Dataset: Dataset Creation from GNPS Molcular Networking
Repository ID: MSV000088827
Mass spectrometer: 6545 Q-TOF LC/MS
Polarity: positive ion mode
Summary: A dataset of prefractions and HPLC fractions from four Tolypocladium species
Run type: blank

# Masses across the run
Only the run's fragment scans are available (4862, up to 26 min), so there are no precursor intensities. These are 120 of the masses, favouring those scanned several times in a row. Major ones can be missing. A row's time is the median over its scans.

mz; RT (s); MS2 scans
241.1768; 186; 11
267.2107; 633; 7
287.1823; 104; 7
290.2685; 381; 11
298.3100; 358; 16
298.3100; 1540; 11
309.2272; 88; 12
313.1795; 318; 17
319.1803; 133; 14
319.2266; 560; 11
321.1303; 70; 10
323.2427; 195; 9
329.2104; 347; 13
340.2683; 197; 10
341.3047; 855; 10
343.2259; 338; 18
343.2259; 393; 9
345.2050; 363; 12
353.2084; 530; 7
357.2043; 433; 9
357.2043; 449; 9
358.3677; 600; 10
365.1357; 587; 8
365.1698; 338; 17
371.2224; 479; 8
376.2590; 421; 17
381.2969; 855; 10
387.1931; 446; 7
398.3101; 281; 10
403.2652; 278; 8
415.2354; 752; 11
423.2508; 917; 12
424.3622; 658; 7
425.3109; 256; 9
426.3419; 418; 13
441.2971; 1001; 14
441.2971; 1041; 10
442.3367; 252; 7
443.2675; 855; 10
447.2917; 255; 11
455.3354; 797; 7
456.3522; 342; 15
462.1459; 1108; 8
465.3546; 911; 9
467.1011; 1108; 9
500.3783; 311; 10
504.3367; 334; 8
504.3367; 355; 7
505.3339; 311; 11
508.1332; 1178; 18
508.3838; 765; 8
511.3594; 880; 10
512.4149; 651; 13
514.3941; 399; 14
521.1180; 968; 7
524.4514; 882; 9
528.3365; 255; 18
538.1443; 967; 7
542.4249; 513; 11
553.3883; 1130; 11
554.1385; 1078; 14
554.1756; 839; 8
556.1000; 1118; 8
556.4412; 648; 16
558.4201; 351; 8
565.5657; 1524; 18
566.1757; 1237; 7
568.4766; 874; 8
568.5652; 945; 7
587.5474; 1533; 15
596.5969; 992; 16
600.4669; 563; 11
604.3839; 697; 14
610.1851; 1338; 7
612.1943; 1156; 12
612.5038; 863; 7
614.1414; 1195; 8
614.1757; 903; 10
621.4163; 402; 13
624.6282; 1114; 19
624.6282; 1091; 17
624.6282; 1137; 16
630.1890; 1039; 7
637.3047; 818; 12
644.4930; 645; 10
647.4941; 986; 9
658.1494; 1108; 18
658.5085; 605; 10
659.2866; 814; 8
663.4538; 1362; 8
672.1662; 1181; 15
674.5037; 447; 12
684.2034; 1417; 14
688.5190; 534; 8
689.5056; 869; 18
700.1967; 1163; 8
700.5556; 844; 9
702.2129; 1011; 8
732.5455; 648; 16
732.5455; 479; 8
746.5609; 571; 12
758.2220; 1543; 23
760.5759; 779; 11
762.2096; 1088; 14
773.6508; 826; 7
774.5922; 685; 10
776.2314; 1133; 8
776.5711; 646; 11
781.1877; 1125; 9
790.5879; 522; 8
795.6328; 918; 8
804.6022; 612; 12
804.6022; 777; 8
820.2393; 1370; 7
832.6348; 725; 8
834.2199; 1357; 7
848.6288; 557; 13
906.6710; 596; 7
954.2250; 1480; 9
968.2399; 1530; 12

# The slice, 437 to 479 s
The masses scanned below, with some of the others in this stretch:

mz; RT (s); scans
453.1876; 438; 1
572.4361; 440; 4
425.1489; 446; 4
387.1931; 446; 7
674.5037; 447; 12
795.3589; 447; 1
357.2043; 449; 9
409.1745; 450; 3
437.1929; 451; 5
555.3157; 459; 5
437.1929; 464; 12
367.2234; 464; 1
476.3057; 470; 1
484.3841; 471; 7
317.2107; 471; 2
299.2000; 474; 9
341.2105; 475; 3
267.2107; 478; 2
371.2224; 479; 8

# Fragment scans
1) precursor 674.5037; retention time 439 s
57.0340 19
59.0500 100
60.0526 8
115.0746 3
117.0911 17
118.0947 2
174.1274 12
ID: PPG (11), CC(O)COC(C)COC(C)COC(C)COC(C)COC(C)COC(C)COC(C)COC(C)COC(C)COC(C)CO; C33H68O12, [M+NH4]+. No standard was run. Likely class: Organooxygen compounds.
Assigned peaks: 57.0340: C3H5O+ | 59.0500: C3H7O+ | 117.0911: C6H13O2+ | 174.1274: C12H16N+
Candidates for C33H68O12 [M+NH4]+, with the chance of each: PPG (11), CC(O)COC(C)COC(C)COC(C)COC(C)COC(C)COC(C)COC(C)COC(C)COC(C)COC(C)CO (0.92) | none of these (0.08)

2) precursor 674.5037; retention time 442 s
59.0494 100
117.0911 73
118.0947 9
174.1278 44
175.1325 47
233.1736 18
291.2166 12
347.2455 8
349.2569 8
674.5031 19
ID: Ion formula C33H72NO12+; adduct and structure open.
Assigned peaks: 59.0494: C3H7O+ | 117.0911: C6H13O2+ | 174.1278: C12H16N+ | 175.1325: C9H19O3+ | 233.1736: C12H25O4+ | 291.2166: C15H31O5+ | 349.2569: C18H37O6+ | 674.5031: C33H72NO12+ precursor

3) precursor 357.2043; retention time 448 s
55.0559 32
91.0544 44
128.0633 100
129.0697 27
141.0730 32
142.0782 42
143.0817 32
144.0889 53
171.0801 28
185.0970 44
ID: C20H30NaO4+; most likely C20H30O4 as [M+Na]+. No structure assigned. This scan alone may not settle the call.
Assigned peaks: 91.0544: C7H7+ | 129.0697: C10H9+ | 142.0782: C11H10+• | 171.0801: C12H11O+ | 185.0970: C13H13O+

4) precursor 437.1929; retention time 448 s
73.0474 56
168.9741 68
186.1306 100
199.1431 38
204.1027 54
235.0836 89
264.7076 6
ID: Ion formula probably C24H30NaO6+. This scan alone may not settle the call. Much of the strong signal is not assigned to this ion.

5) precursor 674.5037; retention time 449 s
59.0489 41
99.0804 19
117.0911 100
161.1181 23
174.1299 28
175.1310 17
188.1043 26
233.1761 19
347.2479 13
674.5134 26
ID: [M+NH4]+ of C33H68O12, probably PPG (11), CC(O)COC(C)COC(C)COC(C)COC(C)COC(C)COC(C)COC(C)COC(C)COC(C)COC(C)CO.
Assigned peaks: 59.0489: C3H7O+ | 99.0804: C6H11O+ | 117.0911: C6H13O2+ | 233.1761: C15H23NO+•
Candidates for C33H68O12 [M+NH4]+, with the chance of each: PPG (11), CC(O)COC(C)COC(C)COC(C)COC(C)COC(C)COC(C)COC(C)COC(C)COC(C)COC(C)CO (0.83) | none of these (0.17)

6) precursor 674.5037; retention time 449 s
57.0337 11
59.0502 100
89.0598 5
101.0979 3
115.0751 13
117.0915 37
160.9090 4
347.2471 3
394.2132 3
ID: Ion formula C33H72NO12+; adduct and structure open.

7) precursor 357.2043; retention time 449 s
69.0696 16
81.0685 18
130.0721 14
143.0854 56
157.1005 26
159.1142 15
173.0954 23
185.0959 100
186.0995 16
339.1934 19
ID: Ion formula probably C22H29O4+.
Assigned peaks: 69.0696: C5H9+ | 143.0854: C11H11+ | 157.1005: C12H13+ | 173.0954: C12H13O+ | 185.0959: C13H13O+ | 339.1934: C22H27O3+ (loss of H2O)

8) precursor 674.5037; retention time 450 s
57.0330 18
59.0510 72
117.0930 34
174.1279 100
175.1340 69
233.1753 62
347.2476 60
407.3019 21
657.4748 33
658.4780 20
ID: Ion formula probably C33H72NO12+.

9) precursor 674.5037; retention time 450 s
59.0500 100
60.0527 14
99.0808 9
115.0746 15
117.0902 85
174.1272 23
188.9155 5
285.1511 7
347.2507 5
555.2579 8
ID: Ion formula C33H72NO12+; adduct and structure open. Likely class: Organooxygen compounds.
Assigned peaks: 59.0500: C3H7O+ | 99.0808: C6H11O+ | 115.0746: C6H11O2+ | 117.0902: C6H13O2+ | 174.1272: C12H16N+

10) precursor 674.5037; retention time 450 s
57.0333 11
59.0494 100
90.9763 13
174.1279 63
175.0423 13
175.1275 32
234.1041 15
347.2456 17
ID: Ion formula probably C33H72NO12+. This scan alone may not settle the call.
Assigned peaks: 57.0333: C3H5O+ | 59.0494: C3H7O+ | 174.1279: C12H16N+ | 234.1041: C17H14O+• | 347.2456: C21H33NO3+•

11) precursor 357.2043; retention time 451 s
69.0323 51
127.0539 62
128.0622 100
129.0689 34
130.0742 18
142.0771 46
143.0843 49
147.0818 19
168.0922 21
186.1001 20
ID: Ion formula probably C20H30NaO4+. This scan alone may not settle the call.
Assigned peaks: 127.0539: C10H7+ | 128.0622: C10H8+• | 129.0689: C10H9+ | 142.0771: C11H10+• | 168.0922: C13H12+• | 186.1001: C11H15NaO+•

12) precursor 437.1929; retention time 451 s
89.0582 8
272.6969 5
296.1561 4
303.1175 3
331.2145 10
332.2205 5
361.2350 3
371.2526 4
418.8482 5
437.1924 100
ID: Ion formula probably C24H30NaO6+. This scan alone may not settle the call.

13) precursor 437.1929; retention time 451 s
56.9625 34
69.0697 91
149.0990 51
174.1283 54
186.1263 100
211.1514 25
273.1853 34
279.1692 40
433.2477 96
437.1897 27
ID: Ion formula probably C24H30NaO6+. This scan alone may not settle the call.

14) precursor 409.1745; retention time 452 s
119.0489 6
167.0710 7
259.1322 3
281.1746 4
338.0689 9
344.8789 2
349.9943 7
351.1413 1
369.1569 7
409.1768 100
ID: Ion formula probably C19H31NaO6P+. Another ion of the same compound would help confirm this.

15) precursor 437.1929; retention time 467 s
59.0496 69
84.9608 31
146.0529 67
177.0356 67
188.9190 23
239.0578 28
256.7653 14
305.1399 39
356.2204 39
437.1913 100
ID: Ion formula probably C24H30NaO6+. This scan alone may not settle the call.

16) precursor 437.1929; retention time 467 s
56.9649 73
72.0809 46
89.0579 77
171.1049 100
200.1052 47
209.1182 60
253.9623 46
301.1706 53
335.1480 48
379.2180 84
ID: Ion formula probably C24H30NaO6+. This scan alone may not settle the call. Much of the strong signal is not assigned to this ion.

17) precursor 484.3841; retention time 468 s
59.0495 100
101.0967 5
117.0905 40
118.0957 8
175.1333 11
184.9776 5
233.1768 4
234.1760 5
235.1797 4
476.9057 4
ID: C24H54NO8+; most likely C24H50O8 as [M+NH4]+. No structure assigned. This scan alone may not settle the call.
Assigned peaks: 59.0495: C3H7O+ | 101.0967: C6H13O+ | 117.0905: C6H13O2+ | 175.1333: C9H19O3+
Candidates for C24H50O8 [M+NH4]+, with the chance of each: CCCOC(C)COC(C)COC(C)COC(C)COC(C)COC(C)COC(C)CO (0.27) | CC(O)COC(C)COC(C)COC(C)COC(C)COC(C)COC(C)COC(C)C (in silico) (0.11) | none of these (0.62)

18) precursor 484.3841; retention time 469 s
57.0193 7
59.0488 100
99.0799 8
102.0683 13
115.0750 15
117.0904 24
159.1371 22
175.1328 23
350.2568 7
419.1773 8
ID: C24H54NO8+; most likely C24H50O8 as [M+NH4]+. No structure assigned. Likely class: Organooxygen compounds.
Assigned peaks: 59.0488: C3H7O+ | 99.0799: C6H11O+ | 115.0750: C6H11O2+ | 117.0904: C6H13O2+ | 159.1371: C9H19O2+ | 175.1328: C9H19O3+
Candidates for C24H50O8 [M+NH4]+, with the chance of each: CCCOC(C)COC(C)COC(C)COC(C)COC(C)COC(C)COC(C)CO (0.33) | CC(O)COC(C)COC(C)COC(C)COC(C)COC(C)COC(C)COC(C)C (in silico) (0.13) | none of these (0.54)

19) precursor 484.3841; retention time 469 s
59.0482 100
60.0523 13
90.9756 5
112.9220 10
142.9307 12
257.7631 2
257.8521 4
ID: C24H54NO8+; most likely C24H50O8 as [M+NH4]+. No structure assigned. Likely class: Organooxygen compounds. This scan alone may not settle the call.
Assigned peaks: 59.0482: C3H7O+
Candidates for C24H50O8 [M+NH4]+, with the chance of each: CCCOC(C)COC(C)COC(C)COC(C)COC(C)COC(C)COC(C)CO (0.27) | CC(O)COC(C)COC(C)COC(C)COC(C)COC(C)COC(C)COC(C)C (in silico) (0.11) | none of these (0.62)

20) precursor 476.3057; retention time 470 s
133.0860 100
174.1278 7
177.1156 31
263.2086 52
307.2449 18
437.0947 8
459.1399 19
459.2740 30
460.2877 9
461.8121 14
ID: Ion formula probably C20H46NO11+.
Assigned peaks: 133.0860: C6H13O3+ | 174.1278: C12H16N+ | 177.1156: C11H15NO+•

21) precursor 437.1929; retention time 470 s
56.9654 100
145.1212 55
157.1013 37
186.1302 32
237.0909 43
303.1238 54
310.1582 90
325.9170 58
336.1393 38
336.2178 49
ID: Ion formula probably C24H30NaO6+. This scan alone may not settle the call.

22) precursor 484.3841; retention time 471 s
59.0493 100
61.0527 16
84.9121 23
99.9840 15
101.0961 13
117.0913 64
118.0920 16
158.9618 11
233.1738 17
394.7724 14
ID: C24H54NO8+; most likely C24H50O8 as [M+NH4]+. No structure assigned. Likely class: Organooxygen compounds. This scan alone may not settle the call.
Assigned peaks: 59.0493: C3H7O+ | 101.0961: C6H13O+ | 117.0913: C6H13O2+ | 233.1738: C12H25O4+
Candidates for C24H50O8 [M+NH4]+, with the chance of each: CCCOC(C)COC(C)COC(C)COC(C)COC(C)COC(C)COC(C)CO (0.27) | CC(O)COC(C)COC(C)COC(C)COC(C)COC(C)COC(C)COC(C)C (in silico) (0.11) | none of these (0.62)

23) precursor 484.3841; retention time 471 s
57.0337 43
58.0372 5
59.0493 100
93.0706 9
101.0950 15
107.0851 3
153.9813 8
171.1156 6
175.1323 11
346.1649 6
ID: C24H54NO8+; most likely C24H50O8 as [M+NH4]+. No structure assigned. This scan alone may not settle the call.
Assigned peaks: 57.0337: C3H5O+ | 59.0493: C3H7O+ | 93.0706: C7H9+ | 101.0950: C6H13O+ | 171.1156: C13H15+ | 175.1323: C9H19O3+
Candidates for C24H50O8 [M+NH4]+, with the chance of each: CCCOC(C)COC(C)COC(C)COC(C)COC(C)COC(C)COC(C)CO (0.27) | CC(O)COC(C)COC(C)COC(C)COC(C)COC(C)COC(C)COC(C)C (in silico) (0.11) | none of these (0.62)

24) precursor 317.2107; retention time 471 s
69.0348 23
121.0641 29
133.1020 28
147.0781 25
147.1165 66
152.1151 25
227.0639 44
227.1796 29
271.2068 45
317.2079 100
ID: Low-mass fragments fit 147.1165 C11H15+, 133.1020 C10H13+.

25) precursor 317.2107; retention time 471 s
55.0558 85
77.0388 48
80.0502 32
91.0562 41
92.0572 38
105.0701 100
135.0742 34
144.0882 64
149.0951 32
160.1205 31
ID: Ion formula C20H29O3+; adduct and structure open. Much of the strong signal is not assigned to this ion.

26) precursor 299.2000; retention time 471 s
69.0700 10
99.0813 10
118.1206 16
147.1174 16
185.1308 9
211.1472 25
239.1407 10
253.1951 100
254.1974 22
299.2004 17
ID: C20H27O2+; most likely C20H26O2 as [M+H]+. No structure assigned.
Assigned peaks: 69.0700: C5H9+ | 99.0813: C6H11O+ | 147.1174: C11H15+ | 211.1472: C16H19+ (loss of C4H8O2) | 253.1951: C19H25+ (loss of CH2O2) | 299.2004: C20H27O2+ precursor

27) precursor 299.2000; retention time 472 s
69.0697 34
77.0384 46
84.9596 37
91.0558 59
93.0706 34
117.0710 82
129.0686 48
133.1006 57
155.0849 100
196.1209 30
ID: Ion formula C20H27O2+; adduct and structure open.

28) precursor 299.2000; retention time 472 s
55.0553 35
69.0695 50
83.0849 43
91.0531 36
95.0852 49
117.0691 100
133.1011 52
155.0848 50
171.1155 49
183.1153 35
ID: Ion formula C20H27O2+; adduct and structure open.
Assigned peaks: 69.0695: C5H9+ | 83.0849: C6H11+ | 95.0852: C7H11+ | 117.0691: C9H9+ | 133.1011: C10H13+ | 155.0848: C12H11+ | 171.1155: C13H15+

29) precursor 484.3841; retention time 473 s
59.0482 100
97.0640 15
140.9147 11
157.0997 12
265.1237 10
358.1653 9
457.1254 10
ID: C24H54NO8+; most likely C24H50O8 as [M+NH4]+. No structure assigned. Likely class: Organooxygen compounds. This scan alone may not settle the call.
Assigned peaks: 59.0482: C3H7O+ | 97.0640: C6H9O+
Candidates for C24H50O8 [M+NH4]+, with the chance of each: CCCOC(C)COC(C)COC(C)COC(C)COC(C)COC(C)COC(C)CO (0.27) | CC(O)COC(C)COC(C)COC(C)COC(C)COC(C)COC(C)COC(C)C (in silico) (0.11) | none of these (0.62)

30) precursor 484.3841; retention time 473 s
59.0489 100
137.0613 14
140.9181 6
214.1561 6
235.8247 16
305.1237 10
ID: C24H54NO8+; most likely C24H50O8 as [M+NH4]+. No structure assigned. Likely class: Organooxygen compounds. This scan alone may not settle the call.
Assigned peaks: 59.0489: C3H7O+
Candidates for C24H50O8 [M+NH4]+, with the chance of each: CCCOC(C)COC(C)COC(C)COC(C)COC(C)COC(C)COC(C)CO (0.27) | CC(O)COC(C)COC(C)COC(C)COC(C)COC(C)COC(C)COC(C)C (in silico) (0.11) | none of these (0.62)

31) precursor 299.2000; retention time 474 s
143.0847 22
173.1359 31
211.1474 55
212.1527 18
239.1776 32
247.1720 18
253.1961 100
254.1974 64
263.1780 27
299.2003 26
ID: Ion formula C20H27O2+; adduct and structure open. Likely class: Prenol lipids.
Assigned peaks: 143.0847: C11H11+ | 211.1474: C16H19+ (loss of C4H8O2) | 253.1961: C19H25+ (loss of CH2O2) | 263.1780: C20H23+ (loss of 2 H2O) | 299.2003: C20H27O2+ precursor
Candidates, with the chance of each: CC(C)c1ccc2c(c1)C(O)CC1C(C)(C(=O)O)CCCC21C as [M+H-H2O]+ (0.21) | CC(C)c1ccc2c(c1)CC1OC(=O)C3(C)CCCC2(C)C13 as [M+H]+ (0.06) | CC(C)c1ccc2c(c1)CCC1C(C)(C(=O)O)CCC(O)C21C as [M+H-H2O]+ (0.04) | none of these (0.69)

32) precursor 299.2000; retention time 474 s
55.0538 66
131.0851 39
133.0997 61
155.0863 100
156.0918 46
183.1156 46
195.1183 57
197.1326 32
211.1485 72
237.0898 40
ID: Ion formula C20H27O2+; adduct and structure open.

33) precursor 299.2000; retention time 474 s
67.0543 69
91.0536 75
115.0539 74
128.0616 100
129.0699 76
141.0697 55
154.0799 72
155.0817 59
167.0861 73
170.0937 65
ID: Low-mass fragments fit 141.0697 C11H9+, 129.0699 C10H9+, 115.0539 C9H7+, 91.0536 C7H7+, 67.0543 C5H7+.

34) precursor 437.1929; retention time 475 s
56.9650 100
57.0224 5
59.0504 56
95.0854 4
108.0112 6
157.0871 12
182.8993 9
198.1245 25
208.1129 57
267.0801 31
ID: Ion formula probably C24H30NaO6+. This scan alone may not settle the call. Much of the strong signal is not assigned to this ion.

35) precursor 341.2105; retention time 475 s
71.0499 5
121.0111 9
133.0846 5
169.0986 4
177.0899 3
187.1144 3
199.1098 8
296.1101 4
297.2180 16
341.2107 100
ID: Ion formula C22H29O3+; adduct and structure open. This scan alone may not settle the call.

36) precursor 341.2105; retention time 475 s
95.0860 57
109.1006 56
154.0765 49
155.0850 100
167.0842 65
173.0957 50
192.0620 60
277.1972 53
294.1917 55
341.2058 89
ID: Low-mass fragments fit 155.0850 C12H11+, 109.1006 C8H13+, 95.0860 C7H11+.

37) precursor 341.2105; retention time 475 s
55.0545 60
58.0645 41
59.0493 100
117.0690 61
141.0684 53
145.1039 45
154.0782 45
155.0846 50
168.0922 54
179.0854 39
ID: Ion formula C22H29O3+; adduct and structure open.
Assigned peaks: 55.0545: C4H7+ | 59.0493: C3H7O+ | 117.0690: C9H9+ | 154.0782: C12H10+• | 155.0846: C12H11+ | 168.0922: C13H12+• | 179.0854: C14H11+

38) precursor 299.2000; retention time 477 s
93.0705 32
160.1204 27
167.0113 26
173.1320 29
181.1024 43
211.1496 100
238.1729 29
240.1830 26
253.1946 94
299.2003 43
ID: C20H27O2+; most likely C20H26O2 as [M+H]+. No structure assigned.

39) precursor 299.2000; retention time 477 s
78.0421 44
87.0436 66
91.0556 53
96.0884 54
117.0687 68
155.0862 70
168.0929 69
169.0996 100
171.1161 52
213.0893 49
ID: Ion formula probably C20H27O2+.
Assigned peaks: 87.0436: C4H7O2+ | 117.0687: C9H9+ | 155.0862: C12H11+ | 168.0929: C13H12+• | 171.1161: C13H15+ | 213.0893: C14H13O2+ (loss of C6H14)
Candidates, with the chance of each: COC(=O)C1CC=C(C)C(CC=C(C)C)C1c1ccccc1 as [M+H]+ (0.09) | CC(C)(O)c1ccc2c(c1)CCC1C(C)(C(=O)O)CCCC21C as [M+H-H2O]+ (0.05) | COC(=O)C1C(CC=C(C)C)C(C)=CCC1c1ccccc1 as [M+H]+ (0.03) | none of these (0.83)

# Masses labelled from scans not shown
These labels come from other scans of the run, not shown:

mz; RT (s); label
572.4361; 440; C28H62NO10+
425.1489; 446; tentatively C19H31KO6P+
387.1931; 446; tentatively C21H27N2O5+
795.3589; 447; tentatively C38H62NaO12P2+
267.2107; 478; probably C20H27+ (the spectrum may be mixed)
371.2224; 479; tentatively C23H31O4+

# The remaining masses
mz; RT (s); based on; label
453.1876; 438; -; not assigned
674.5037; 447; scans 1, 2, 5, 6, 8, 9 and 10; PPG (11), C33H68O12 [M+NH4]+, usually a lab contaminant
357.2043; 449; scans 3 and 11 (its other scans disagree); probably C20H30O4 [M+Na]+
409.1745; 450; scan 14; tentatively C19H31NaO6P+
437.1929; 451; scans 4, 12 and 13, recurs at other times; tentatively C24H30NaO6+ (the spectrum may be mixed) (perhaps background, or a peak's tail)
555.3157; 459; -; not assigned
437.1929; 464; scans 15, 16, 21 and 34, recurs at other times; tentatively C24H30NaO6+ (perhaps background, or a peak's tail)
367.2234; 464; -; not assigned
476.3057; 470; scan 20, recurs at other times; tentatively C20H46NO11+ (perhaps background, or a peak's tail)
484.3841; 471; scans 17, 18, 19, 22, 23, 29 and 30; probably C24H50O8 [M+NH4]+
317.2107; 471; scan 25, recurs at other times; probably C20H29O3+ (the spectrum may be mixed) (perhaps background, or a peak's tail)
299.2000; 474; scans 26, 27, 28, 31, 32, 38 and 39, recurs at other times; probably C20H26O2 [M+H]+ (perhaps background, or a peak's tail)
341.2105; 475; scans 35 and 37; probably C22H29O3+